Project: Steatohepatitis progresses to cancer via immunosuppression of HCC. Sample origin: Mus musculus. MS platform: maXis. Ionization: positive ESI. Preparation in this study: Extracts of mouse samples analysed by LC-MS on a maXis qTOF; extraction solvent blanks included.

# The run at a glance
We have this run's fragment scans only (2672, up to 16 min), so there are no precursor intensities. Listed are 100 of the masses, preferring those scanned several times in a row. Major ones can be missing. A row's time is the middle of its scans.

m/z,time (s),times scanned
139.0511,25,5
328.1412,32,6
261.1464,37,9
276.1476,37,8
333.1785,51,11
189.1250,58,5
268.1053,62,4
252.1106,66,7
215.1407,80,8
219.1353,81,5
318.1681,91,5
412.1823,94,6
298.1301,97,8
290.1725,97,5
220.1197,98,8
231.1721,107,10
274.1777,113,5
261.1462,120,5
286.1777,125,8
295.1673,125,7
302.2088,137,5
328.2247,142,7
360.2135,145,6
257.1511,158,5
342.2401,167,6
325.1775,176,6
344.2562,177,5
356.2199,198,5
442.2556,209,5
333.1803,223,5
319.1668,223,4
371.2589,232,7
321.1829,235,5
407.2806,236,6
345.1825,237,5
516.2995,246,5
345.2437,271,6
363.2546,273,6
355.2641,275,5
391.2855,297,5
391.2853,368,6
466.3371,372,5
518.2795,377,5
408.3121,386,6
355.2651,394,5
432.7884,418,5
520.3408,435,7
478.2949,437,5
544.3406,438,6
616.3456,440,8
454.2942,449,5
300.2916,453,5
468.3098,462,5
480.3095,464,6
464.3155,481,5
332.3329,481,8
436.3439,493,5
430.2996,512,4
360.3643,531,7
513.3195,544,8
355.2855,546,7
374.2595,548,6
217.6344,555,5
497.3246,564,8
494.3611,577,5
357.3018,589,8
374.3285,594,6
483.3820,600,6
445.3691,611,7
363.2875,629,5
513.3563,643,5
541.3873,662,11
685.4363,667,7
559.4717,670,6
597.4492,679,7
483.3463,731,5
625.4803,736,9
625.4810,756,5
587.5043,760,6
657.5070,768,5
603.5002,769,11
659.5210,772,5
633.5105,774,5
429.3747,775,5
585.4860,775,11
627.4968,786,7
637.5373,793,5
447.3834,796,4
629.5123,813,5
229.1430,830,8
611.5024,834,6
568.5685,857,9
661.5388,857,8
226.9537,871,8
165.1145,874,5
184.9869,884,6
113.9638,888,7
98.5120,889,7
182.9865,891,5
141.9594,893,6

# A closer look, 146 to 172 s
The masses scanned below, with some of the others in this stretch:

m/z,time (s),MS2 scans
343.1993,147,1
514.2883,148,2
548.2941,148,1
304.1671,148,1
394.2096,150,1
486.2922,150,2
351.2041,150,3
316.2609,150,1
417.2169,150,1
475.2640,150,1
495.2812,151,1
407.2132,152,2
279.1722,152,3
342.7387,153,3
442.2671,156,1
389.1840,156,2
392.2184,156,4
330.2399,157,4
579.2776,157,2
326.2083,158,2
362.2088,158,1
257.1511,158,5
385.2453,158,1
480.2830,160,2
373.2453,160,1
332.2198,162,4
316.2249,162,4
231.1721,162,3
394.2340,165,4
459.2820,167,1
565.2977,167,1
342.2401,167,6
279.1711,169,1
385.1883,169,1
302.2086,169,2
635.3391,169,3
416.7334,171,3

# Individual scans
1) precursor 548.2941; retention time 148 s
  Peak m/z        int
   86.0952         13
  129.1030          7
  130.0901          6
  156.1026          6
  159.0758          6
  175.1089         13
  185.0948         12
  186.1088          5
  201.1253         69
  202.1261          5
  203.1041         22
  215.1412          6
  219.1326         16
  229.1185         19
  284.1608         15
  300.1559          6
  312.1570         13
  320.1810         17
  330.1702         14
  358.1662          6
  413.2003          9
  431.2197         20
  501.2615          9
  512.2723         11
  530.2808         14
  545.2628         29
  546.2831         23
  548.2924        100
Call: Neutral losses: H2O to 530.2808, 2 H2O to 512.2723. Fragments with one fitting formula: 86.0952 C5H12N+. Commonly read as 86.0952 (leucine or isoleucine immonium), though other structures fit. No formula scored well. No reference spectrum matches.

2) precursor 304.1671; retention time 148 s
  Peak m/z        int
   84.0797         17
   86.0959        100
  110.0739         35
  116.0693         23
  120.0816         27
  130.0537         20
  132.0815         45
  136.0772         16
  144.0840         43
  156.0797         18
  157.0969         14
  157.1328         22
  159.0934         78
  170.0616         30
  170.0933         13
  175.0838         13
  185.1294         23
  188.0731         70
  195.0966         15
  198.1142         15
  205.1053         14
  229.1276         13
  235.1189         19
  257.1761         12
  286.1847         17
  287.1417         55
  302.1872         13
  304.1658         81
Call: Tentatively Val-trp, CC(C)C(N)C(=O)NC(Cc1c[nH]c2ccccc12)C(=O)O or a related isomer (C16H21N3O3, [M+H]+). Estimated probability 0.58.
Peaks:
- m/z 304.1658 C16H22N3O3+ (precursor)
- m/z 287.1417 C16H19N2O3+ (NH3 lost)
- m/z 198.1142 C10H16NO3+ (C6H6N2 lost)
- m/z 188.0731 C11H10NO2+ (C5H12N2O lost)
- m/z 185.1294 C9H17N2O2+ (C7H5NO lost)
- m/z 170.0933 C7H12N3O2+ (C9H10O lost)
- m/z 170.0616 C11H8NO+ (C5H14N2O2 lost)
- m/z 159.0934 C10H11N2+ (C6H11NO3 lost)
- m/z 157.1328 C8H17N2O+ (C8H5NO2 lost)
- m/z 157.0969 C7H13N2O2+ (C9H9NO lost)
- m/z 156.0797 C11H10N+ (C5H12N2O3 lost)
- m/z 136.0772 C8H10NO+ (C8H12N2O2 lost)
- m/z 132.0815 C9H10N+ (C7H12N2O3 lost)
- m/z 120.0816 C8H10N+ (C8H12N2O3 lost)
- m/z 116.0693 C5H10NO2+ (C11H12N2O lost)
- m/z 86.0959 C5H12N+
- m/z 84.0797 C5H10N+

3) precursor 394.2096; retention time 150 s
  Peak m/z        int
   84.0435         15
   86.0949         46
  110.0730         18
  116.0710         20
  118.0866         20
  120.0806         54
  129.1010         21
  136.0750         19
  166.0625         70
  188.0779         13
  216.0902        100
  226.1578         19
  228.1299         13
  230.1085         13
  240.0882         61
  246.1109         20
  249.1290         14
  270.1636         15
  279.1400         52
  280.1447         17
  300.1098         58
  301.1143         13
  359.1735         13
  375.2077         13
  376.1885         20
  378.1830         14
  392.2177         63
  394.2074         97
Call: Ion C18H28N5O5+, likely [M+H]+ of C18H27N5O5; structure open. Estimated probability 0.72.
Peaks:
- m/z 394.2074 C18H28N5O5+ (precursor)
- m/z 378.1830 C17H24N5O5+ (CH4 lost)
- m/z 359.1735 C18H23N4O4+ (H2O + NH3 lost)
- m/z 270.1636 C16H20N3O+ (C2H8N2O4 lost)
- m/z 240.0882 C11H14NO5+ (C7H14N4 lost)
- m/z 228.1299 C5H18N5O5+ (C13H10 lost)
- m/z 188.0779 C5H10N5O3+
- m/z 166.0625 C7H8N3O2+
- m/z 120.0806 C8H10N+
- m/z 118.0866 C5H12NO2+
- m/z 116.0710 C5H10NO2+
- m/z 86.0949 C5H12N+

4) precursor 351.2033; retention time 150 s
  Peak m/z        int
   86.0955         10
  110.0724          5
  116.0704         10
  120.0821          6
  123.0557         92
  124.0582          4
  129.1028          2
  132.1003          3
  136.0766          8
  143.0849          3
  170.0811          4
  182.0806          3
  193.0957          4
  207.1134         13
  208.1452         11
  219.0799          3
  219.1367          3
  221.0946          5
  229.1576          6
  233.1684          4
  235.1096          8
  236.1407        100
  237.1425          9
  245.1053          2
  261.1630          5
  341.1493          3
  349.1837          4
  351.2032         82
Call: Tentative composition C17H27N4O4+. Estimated probability 0.54.
Peaks:
- m/z 351.2032 C17H27N4O4+ (precursor)
- m/z 261.1630 C15H21N2O2+ (C2H6N2O2 lost)
- m/z 236.1407 C12H18N3O2+ (C5H9NO2 lost)
- m/z 235.1096 C12H15N2O3+ (C5H12N2O lost)
- m/z 208.1452 C11H18N3O+ (C6H9NO3 lost)
- m/z 207.1134 C11H15N2O2+ (C6H12N2O2 lost)
- m/z 136.0766 C8H10NO+
- m/z 123.0557 C6H7N2O+
- m/z 120.0821 C8H10N+
- m/z 116.0704 C5H10NO2+
- m/z 110.0724 C5H8N3+
- m/z 86.0955 C5H12N+

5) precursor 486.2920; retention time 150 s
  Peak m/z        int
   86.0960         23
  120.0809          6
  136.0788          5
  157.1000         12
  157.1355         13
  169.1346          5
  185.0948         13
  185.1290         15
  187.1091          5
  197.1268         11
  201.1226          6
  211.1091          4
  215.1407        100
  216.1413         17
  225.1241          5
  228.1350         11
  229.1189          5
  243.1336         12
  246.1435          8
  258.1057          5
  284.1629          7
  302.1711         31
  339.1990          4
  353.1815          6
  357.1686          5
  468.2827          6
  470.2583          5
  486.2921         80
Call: Ion C22H40N5O7+, likely [M+H]+ of C22H39N5O7; structure open. Estimated probability 0.84.
Peaks:
- m/z 470.2583 C21H36N5O7+ (CH4 lost)
- m/z 468.2827 C22H38N5O6+ (H2O lost)
- m/z 357.1686 C16H25N2O7+ (C6H15N3 lost)
- m/z 353.1815 C16H25N4O5+ (C6H15NO2 lost)
- m/z 284.1629 C13H22N3O4+
- m/z 246.1435 C10H20N3O4+
- m/z 229.1189 C10H17N2O4+
- m/z 228.1350 C10H18N3O3+
- m/z 225.1241 C11H17N2O3+
- m/z 215.1407 C10H19N2O3+
- m/z 211.1091 C10H15N2O3+
- m/z 187.1091 C8H15N2O3+
- m/z 185.1290 C9H17N2O2+
- m/z 169.1346 C9H17N2O+
- m/z 157.1355 C8H17N2O+
- m/z 157.1000 C12H13+
- m/z 120.0809 C8H10N+
- m/z 86.0960 C5H12N+

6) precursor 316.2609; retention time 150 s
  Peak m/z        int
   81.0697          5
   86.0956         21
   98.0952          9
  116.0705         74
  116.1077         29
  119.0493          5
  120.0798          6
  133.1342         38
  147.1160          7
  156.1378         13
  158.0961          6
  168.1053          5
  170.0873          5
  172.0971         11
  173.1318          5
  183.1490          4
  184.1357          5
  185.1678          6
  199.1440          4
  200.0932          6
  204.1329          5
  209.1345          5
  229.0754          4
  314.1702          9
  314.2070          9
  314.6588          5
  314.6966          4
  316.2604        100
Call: Ranked ion formulas (unconfirmed): C16H34N3O3+ 0.85. The first would be C16H33N3O3 as [M+H]+. Assuming C16H34N3O3+: peaks explained: 204.1329 C8H18N3O3+, 199.1440 C10H19N2O2+, 184.1357 C10H18NO2+, 183.1490 C10H19N2O+, 173.1318 C13H17+, 172.0971 C8H14NO3+, 158.0961 C11H12N+, 156.1378 C9H18NO+, 147.1160 C11H15+, 133.1342 C6H17N2O+, 120.0798 C8H10N+, 119.0493 C8H7O+, 116.1077 C6H14NO+, 116.0705 C5H10NO2+, 98.0952 C6H12N+, 86.0956 C5H12N+, 81.0697 C6H9+. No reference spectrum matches.

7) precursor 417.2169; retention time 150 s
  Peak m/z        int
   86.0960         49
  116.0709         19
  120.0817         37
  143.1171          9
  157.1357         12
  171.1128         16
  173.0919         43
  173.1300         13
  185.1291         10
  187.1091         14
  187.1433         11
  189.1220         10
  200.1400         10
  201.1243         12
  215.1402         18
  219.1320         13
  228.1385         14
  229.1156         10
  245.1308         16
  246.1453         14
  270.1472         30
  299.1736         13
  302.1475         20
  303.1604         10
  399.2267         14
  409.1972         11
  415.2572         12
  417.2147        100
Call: Ion C21H29N4O5+, likely [M+H]+ of C21H28N4O5; structure open. This scan alone may not settle the call. Estimated probability 0.79.
Possible structures for C21H28N4O5 [M+H]+ (probability):
- NCC(=O)N1CCCC1C(=O)NC(Cc1ccccc1)C(=O)N1CCCC1C(=O)O (in silico) (0.11)
- none of these (0.89)
Peaks:
- m/z 417.2147 C21H29N4O5+ (precursor)
- m/z 302.1475 C16H20N3O3+ (C5H9NO2 lost)
- m/z 246.1453 C10H20N3O4+ (C11H9NO lost)
- m/z 228.1385 C15H18NO+ (C6H11N3O4 lost)
- m/z 215.1402 C10H19N2O3+
- m/z 201.1243 C9H17N2O3+
- m/z 200.1400 C9H18N3O2+
- m/z 189.1220 C8H17N2O3+
- m/z 187.1433 C9H19N2O2+
- m/z 187.1091 C8H15N2O3+
- m/z 185.1291 C9H17N2O2+
- m/z 173.1300 C8H17N2O2+
- m/z 173.0919 C7H13N2O3+
- m/z 171.1128 C8H15N2O2+
- m/z 157.1357 C8H17N2O+
- m/z 143.1171 C7H15N2O+
- m/z 120.0817 C8H10N+
- m/z 116.0709 C5H10NO2+
- m/z 86.0960 C5H12N+

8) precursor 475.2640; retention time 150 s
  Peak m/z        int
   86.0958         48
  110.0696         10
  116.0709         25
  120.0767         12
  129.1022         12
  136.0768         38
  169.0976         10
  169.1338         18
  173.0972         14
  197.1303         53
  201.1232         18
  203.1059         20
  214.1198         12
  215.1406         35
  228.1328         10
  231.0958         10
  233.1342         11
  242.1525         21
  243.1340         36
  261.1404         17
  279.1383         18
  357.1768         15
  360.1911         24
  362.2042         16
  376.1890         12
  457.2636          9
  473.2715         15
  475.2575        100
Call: Tentative composition C21H39N4O6S+. This scan alone may not settle the call. Estimated probability 0.69.
Possible structures for C21H38N4O6S [M+H]+ (probability):
- CC(C)CC(NC(=O)C(N)CCS(C)=O)C(=O)NC(C(=O)N1CCCC1C(=O)O)C(C)C (in silico) (0.13)
- none of these (0.87)
Peaks:
- m/z 475.2575 C21H39N4O6S+ (precursor)
- m/z 376.1890 C16H30N3O5S+ (C5H9NO lost)
- m/z 360.1911 C19H26N3O4+
- m/z 243.1340 C11H19N2O4+
- m/z 228.1328 C10H18N3O3+
- m/z 215.1406 C10H19N2O3+
- m/z 214.1198 C9H16N3O3+
- m/z 201.1232 C9H17N2O3+
- m/z 197.1303 C10H17N2O2+
- m/z 173.0972 C12H13O+
- m/z 169.1338 C9H17N2O+
- m/z 169.0976 C8H13N2O2+
- m/z 136.0768 C8H10NO+
- m/z 129.1022 C6H13N2O+
- m/z 120.0767 C3H10N3O2+
- m/z 116.0709 C5H10NO2+
- m/z 86.0958 C5H12N+

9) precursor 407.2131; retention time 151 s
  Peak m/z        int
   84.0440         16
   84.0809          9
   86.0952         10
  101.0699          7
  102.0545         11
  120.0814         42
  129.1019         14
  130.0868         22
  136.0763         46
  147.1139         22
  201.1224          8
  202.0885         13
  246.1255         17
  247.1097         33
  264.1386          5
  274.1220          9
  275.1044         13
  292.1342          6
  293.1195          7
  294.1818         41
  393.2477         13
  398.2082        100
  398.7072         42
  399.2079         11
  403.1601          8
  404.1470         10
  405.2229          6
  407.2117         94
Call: Fragments with one fitting formula: 102.0545 C4H8NO2+, 101.0699 C4H9N2O+, 86.0952 C5H12N+, 84.0809 C5H10N+. No formula scored well. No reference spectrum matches.

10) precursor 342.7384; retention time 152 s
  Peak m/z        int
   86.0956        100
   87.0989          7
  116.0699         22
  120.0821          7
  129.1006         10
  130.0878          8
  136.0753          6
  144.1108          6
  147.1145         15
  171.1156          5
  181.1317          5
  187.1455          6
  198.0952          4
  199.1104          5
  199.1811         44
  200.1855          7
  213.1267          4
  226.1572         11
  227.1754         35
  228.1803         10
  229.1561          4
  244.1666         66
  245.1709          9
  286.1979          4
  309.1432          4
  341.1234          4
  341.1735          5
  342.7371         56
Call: Fragments with one fitting formula: 116.0699 C5H10NO2+, 86.0956 C5H12N+. Commonly read as 86.0956 (leucine or isoleucine immonium), though other structures fit. No formula scored well. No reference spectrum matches.

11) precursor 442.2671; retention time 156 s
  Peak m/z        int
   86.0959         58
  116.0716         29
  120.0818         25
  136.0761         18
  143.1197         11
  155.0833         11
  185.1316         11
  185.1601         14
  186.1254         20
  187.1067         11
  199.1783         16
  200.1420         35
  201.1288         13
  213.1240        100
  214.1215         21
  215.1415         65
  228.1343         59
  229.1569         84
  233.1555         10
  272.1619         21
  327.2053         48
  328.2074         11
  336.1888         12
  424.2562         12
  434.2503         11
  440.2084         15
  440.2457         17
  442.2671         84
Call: Composition C25H36N3O4+; not identified further. This scan alone may not settle the call. Estimated probability 0.90.
Peaks:
- m/z 442.2671 C25H36N3O4+ (precursor)
- m/z 424.2562 C25H34N3O3+ (H2O lost)
- m/z 327.2053 C20H27N2O2+ (C5H9NO2 lost)
- m/z 272.1619 C12H22N3O4+ (C13H14 lost)
- m/z 233.1555 C15H21O2+
- m/z 228.1343 C10H18N3O3+
- m/z 213.1240 C10H17N2O3+
- m/z 201.1288 C14H17O+
- m/z 187.1067 C8H15N2O3+
- m/z 186.1254 C8H16N3O2+
- m/z 185.1316 C14H17+
- m/z 155.0833 C7H11N2O2+
- m/z 143.1197 C7H15N2O+
- m/z 136.0761 C8H10NO+
- m/z 120.0818 C8H10N+
- m/z 116.0716 C5H10NO2+
- m/z 86.0959 C5H12N+

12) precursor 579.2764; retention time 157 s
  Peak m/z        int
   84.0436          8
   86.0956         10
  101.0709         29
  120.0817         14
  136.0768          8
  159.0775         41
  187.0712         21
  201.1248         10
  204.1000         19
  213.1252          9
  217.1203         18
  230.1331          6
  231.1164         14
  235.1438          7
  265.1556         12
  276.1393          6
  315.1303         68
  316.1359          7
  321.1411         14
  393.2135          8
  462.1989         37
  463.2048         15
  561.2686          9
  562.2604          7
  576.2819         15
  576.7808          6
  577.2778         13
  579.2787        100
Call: Neutral losses: H2O to 561.2686. Fragments with one fitting formula: 101.0709 C4H9N2O+, 86.0956 C5H12N+. Commonly read as 86.0956 (leucine or isoleucine immonium), though other structures fit. Ranked ion formulas (unconfirmed): C25H43N2O13+ 0.15. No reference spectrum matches.

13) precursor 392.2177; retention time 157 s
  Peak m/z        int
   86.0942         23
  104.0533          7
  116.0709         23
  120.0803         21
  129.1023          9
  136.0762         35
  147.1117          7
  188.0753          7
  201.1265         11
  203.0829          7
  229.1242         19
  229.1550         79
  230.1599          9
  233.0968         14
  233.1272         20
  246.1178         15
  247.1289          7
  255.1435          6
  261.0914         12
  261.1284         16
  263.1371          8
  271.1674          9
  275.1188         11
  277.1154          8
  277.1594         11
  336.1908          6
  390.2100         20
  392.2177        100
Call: Ion C20H30N3O5+, likely [M+H]+ of C20H29N3O5; structure open. Estimated probability 0.74.
Possible structures for C20H29N3O5 [M+H]+ (probability):
- Tyr-Pro-Ile, CCC(C)C(NC(=O)C1CCCN1C(=O)C(N)Cc1ccc(O)cc1)C(=O)O (0.08)
- Tyr-Pro-Leu, CC(C)CC(NC(=O)C1CCCN1C(=O)C(N)Cc1ccc(O)cc1)C(=O)O (0.07)
- none of these (0.85)
Peaks:
- m/z 392.2177 C20H30N3O5+ (precursor)
- m/z 336.1908 C17H26N3O4+ (C3H4O lost)
- m/z 275.1188 C18H15N2O+
- m/z 263.1371 C14H19N2O3+ (C6H11NO2 lost)
- m/z 261.1284 C19H17O+
- m/z 247.1289 C10H19N2O5+ (C10H11N lost)
- m/z 233.0968 C17H13O+
- m/z 229.1550 C11H21N2O3+ (C9H9NO2 lost)
- m/z 229.1242 C15H17O2+ (C5H13N3O3 lost)
- m/z 203.0829 C11H11N2O2+ (C9H19NO3 lost)
- m/z 147.1117 C6H15N2O2+
- m/z 136.0762 C8H10NO+
- m/z 129.1023 C6H13N2O+
- m/z 120.0803 C8H10N+
- m/z 116.0709 C5H10NO2+

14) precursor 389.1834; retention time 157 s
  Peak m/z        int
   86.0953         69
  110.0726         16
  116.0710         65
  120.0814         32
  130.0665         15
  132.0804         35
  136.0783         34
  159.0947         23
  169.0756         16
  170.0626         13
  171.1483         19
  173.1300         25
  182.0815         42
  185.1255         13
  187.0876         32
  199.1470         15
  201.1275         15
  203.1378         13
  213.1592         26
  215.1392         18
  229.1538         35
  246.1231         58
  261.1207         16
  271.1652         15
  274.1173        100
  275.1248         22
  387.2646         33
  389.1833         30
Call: Fragments with one fitting formula: 116.0710 C5H10NO2+, 86.0953 C5H12N+. Commonly read as 86.0953 (leucine or isoleucine immonium), though other structures fit. No formula scored well. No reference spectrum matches.

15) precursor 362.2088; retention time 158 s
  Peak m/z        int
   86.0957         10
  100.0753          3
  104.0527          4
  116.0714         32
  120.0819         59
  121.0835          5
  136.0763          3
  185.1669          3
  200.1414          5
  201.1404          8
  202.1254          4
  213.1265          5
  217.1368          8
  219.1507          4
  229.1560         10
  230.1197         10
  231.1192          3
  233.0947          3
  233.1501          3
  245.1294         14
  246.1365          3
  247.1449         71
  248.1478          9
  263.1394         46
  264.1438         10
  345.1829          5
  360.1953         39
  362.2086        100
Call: Tentatively Val-Phe-Pro, CC(C)C(N)C(=O)NC(Cc1ccccc1)C(=O)N1CCCC1C(=O)O or a related isomer (C19H27N3O4, [M+H]+). Estimated probability 0.51. Class: Carboxylic acids and derivatives.
Peaks:
- m/z 362.2086 C19H28N3O4+ (precursor)
- m/z 345.1829 C19H25N2O4+ (NH3 lost)
- m/z 263.1394 C14H19N2O3+ (C5H9NO lost)
- m/z 247.1449 C14H19N2O2+ (C5H9NO2 lost)
- m/z 245.1294 C14H17N2O2+ (C5H11NO2 lost)
- m/z 233.1501 C10H21N2O4+ (C9H7N lost)
- m/z 231.1192 C18H15+
- m/z 230.1197 C14H16NO2+ (C5H12N2O2 lost)
- m/z 229.1560 C11H21N2O3+ (C8H7NO lost)
- m/z 219.1507 C13H19N2O+ (C6H9NO3 lost)
- m/z 217.1368 C13H17N2O+ (C6H11NO3 lost)
- m/z 202.1254 C13H16NO+ (C6H12N2O3 lost)
- m/z 201.1404 C13H17N2+ (C6H11NO4 lost)
- m/z 185.1669 C10H21N2O+ (C9H7NO3 lost)
- m/z 136.0763 C8H10NO+
- m/z 120.0819 C8H10N+
- m/z 116.0714 C5H10NO2+
- m/z 100.0753 C5H10NO+
- m/z 86.0957 C5H12N+

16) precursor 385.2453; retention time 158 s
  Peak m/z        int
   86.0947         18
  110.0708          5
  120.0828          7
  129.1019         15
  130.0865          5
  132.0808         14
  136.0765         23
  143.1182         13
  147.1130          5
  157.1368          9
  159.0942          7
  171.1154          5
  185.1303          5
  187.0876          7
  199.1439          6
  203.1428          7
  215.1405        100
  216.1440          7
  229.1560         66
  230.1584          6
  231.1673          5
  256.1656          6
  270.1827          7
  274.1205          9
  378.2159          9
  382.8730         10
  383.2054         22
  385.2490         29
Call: Ion C18H33N4O5+, likely [M+H]+ of C18H32N4O5; structure open. Estimated probability 0.89.
Peaks:
- m/z 385.2490 C18H33N4O5+ (precursor)
- m/z 270.1827 C13H24N3O3+ (C5H9NO2 lost)
- m/z 256.1656 C12H22N3O3+ (C6H11NO2 lost)
- m/z 229.1560 C11H21N2O3+ (C7H12N2O2 lost)
- m/z 215.1405 C10H19N2O3+ (C8H14N2O2 lost)
- m/z 203.1428 C14H19O+ (C4H14N4O4 lost)
- m/z 199.1439 C10H19N2O2+ (C8H14N2O3 lost)
- m/z 187.0876 C11H11N2O+
- m/z 185.1303 C9H17N2O2+
- m/z 171.1154 C8H15N2O2+
- m/z 147.1130 C6H15N2O2+
- m/z 143.1182 C7H15N2O+
- m/z 136.0765 C8H10NO+
- m/z 132.0808 C9H10N+
- m/z 130.0865 C6H12NO2+
- m/z 129.1019 C6H13N2O+
- m/z 120.0828 C8H10N+
- m/z 110.0708 C5H8N3+

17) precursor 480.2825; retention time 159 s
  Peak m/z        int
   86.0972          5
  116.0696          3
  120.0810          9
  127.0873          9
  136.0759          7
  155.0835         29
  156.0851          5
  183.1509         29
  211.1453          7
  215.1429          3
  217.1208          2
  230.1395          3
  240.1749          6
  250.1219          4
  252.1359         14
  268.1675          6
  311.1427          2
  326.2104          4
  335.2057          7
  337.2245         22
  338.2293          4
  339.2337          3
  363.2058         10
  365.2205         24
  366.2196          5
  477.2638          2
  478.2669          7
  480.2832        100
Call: Tentatively CCC(C)C(NC(=O)C1CCCN1C(=O)CNC(=O)C1CCCN1)C(=O)N1CCCC1C(=O)O or a related isomer (C23H37N5O6, [M+H]+). Estimated probability 0.52.
Possible structures for C23H37N5O6 [M+H]+ (probability):
- CCC(C)C(NC(=O)C1CCCN1C(=O)CNC(=O)C1CCCN1)C(=O)N1CCCC1C(=O)O (0.35)
- CC(C)CC(NC(=O)C1CCCN1C(=O)CNC(=O)C1CCCN1)C(=O)N1CCCC1C(=O)O (in silico) (0.04)
- none of these (0.61)
Peaks:
- m/z 480.2832 C23H38N5O6+ (precursor)
- m/z 366.2196 C22H28N3O2+
- m/z 365.2205 C18H29N4O4+ (C5H9NO2 lost)
- m/z 363.2058 C18H27N4O4+ (C5H11NO2 lost)
- m/z 337.2245 C17H29N4O3+ (C6H9NO3 lost)
- m/z 252.1359 C12H18N3O3+
- m/z 240.1749 C17H22N+
- m/z 215.1429 C15H19O+
- m/z 211.1453 C11H19N2O2+
- m/z 183.1509 C10H19N2O+
- m/z 155.0835 C7H11N2O2+
- m/z 136.0759 C8H10NO+
- m/z 127.0873 C6H11N2O+
- m/z 120.0810 C8H10N+
- m/z 86.0972 C5H12N+

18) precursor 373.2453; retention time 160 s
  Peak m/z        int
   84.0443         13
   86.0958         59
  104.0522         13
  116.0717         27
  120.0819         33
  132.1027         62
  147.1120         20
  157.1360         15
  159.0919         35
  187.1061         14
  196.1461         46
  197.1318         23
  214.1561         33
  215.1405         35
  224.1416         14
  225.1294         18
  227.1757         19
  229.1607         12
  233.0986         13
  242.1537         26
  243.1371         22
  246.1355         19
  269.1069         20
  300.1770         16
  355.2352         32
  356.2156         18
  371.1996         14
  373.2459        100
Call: Tentative composition C17H33N4O5+. Estimated probability 0.57.
Possible structures for C17H32N4O5 [M+H]+ (probability):
- Leu-Gln-Leu, CC(C)CC(N)C(=O)NC(CCC(N)=O)C(=O)NC(CC(C)C)C(=O)O (0.14)
- Gln-Ile-Ile, CCC(C)C(NC(=O)C(NC(=O)C(N)CCC(N)=O)C(C)CC)C(=O)O (0.05)
- CCC(C)C(NC(=O)C(NC(=O)C(CCN)NC=O)C(C)CC)C(=O)O (in silico) (0.03)
- none of these (0.78)
Peaks:
- m/z 373.2459 C17H33N4O5+ (precursor)
- m/z 356.2156 C17H30N3O5+ (NH3 lost)
- m/z 355.2352 C17H31N4O4+ (H2O lost)
- m/z 246.1355 C11H20NO5+ (C6H13N3 lost)
- m/z 242.1537 C16H20NO+
- m/z 227.1757 C12H23N2O2+ (C5H10N2O3 lost)
- m/z 215.1405 C10H19N2O3+ (C7H14N2O2 lost)
- m/z 214.1561 C10H20N3O2+ (C7H13NO3 lost)
- m/z 197.1318 C15H17+
- m/z 196.1461 C10H18N3O+ (C7H15NO4 lost)
- m/z 159.0919 C10H11N2+
- m/z 157.1360 C8H17N2O+
- m/z 147.1120 C6H15N2O2+
- m/z 132.1027 C6H14NO2+
- m/z 120.0819 C8H10N+
- m/z 116.0717 C5H10NO2+
- m/z 86.0958 C5H12N+
- m/z 84.0443 C4H6NO+

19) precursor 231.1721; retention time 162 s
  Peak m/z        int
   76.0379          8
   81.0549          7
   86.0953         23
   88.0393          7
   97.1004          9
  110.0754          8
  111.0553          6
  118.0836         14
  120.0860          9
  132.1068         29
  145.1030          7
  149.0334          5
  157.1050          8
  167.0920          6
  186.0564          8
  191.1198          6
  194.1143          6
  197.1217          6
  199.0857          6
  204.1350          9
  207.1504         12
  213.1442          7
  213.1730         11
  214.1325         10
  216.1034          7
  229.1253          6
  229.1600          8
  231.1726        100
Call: Tentative composition C11H23N2O3+. This scan alone may not settle the call.

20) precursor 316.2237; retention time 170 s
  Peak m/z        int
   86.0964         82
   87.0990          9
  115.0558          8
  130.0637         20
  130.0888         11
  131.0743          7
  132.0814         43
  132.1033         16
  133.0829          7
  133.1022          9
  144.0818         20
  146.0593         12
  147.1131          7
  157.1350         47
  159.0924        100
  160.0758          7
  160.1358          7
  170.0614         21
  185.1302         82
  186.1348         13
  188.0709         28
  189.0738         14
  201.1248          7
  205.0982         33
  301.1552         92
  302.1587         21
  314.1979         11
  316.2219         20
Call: Ion C15H30N3O4+, likely [M+H]+ of C15H29N3O4; structure open. This scan alone may not settle the call. Estimated probability 0.87.
Peaks:
- m/z 316.2219 C15H30N3O4+ (precursor)
- m/z 201.1248 C9H17N2O3+ (C6H13NO lost)
- m/z 185.1302 C9H17N2O2+ (C6H13NO2 lost)
- m/z 170.0614 C11H8NO+
- m/z 160.0758 C10H10NO+
- m/z 159.0924 C10H11N2+
- m/z 157.1350 C8H17N2O+ (C7H13NO3 lost)
- m/z 147.1131 C6H15N2O2+ (C9H15NO2 lost)
- m/z 146.0593 C9H8NO+
- m/z 144.0818 C10H10N+
- m/z 133.1022 C10H13+
- m/z 132.1033 C6H14NO2+ (C9H16N2O2 lost)
- m/z 132.0814 C9H10N+
- m/z 115.0558 C9H7+
- m/z 86.0964 C5H12N+

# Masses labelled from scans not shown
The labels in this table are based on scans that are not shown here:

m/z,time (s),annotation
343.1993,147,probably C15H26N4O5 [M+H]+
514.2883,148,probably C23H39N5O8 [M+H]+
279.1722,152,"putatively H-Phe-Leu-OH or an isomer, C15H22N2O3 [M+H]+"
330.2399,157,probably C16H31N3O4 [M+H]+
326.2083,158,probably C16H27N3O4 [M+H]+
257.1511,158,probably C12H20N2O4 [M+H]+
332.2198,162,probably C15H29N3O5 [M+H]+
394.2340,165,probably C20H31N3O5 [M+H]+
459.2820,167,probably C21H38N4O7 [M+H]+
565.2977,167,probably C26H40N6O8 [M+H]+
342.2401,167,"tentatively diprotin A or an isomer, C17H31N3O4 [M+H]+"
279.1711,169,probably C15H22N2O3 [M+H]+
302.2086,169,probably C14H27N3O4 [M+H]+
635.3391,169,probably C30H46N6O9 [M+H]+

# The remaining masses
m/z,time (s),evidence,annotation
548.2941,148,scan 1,unknown
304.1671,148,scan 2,"tentatively Val-trp or an isomer, C16H21N3O3 [M+H]+"
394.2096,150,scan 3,probably C18H27N5O5 [M+H]+
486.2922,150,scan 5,probably C22H39N5O7 [M+H]+
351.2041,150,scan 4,tentatively C17H27N4O4+
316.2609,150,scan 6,unknown
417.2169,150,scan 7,probably C21H28N4O5 [M+H]+
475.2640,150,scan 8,tentatively C21H39N4O6S+
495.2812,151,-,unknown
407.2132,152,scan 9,unknown
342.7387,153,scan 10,unknown
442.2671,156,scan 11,probably C25H36N3O4+
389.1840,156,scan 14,unknown
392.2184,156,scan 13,probably C20H29N3O5 [M+H]+
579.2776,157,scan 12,unknown
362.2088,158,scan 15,"tentatively Val-Phe-Pro or an isomer, C19H27N3O4 [M+H]+"
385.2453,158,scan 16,probably C18H32N4O5 [M+H]+
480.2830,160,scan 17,"tentatively CCC(C)C(NC(=O)C1CCCN1C(=O)CNC(=O)C1CCCN1)C(=O)N1CCCC1C(=O)O or an isomer, C23H37N5O6 [M+H]+"
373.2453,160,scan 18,tentatively C17H33N4O5+
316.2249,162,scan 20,probably C15H29N3O4 [M+H]+
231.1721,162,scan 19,tentatively C11H23N2O3+
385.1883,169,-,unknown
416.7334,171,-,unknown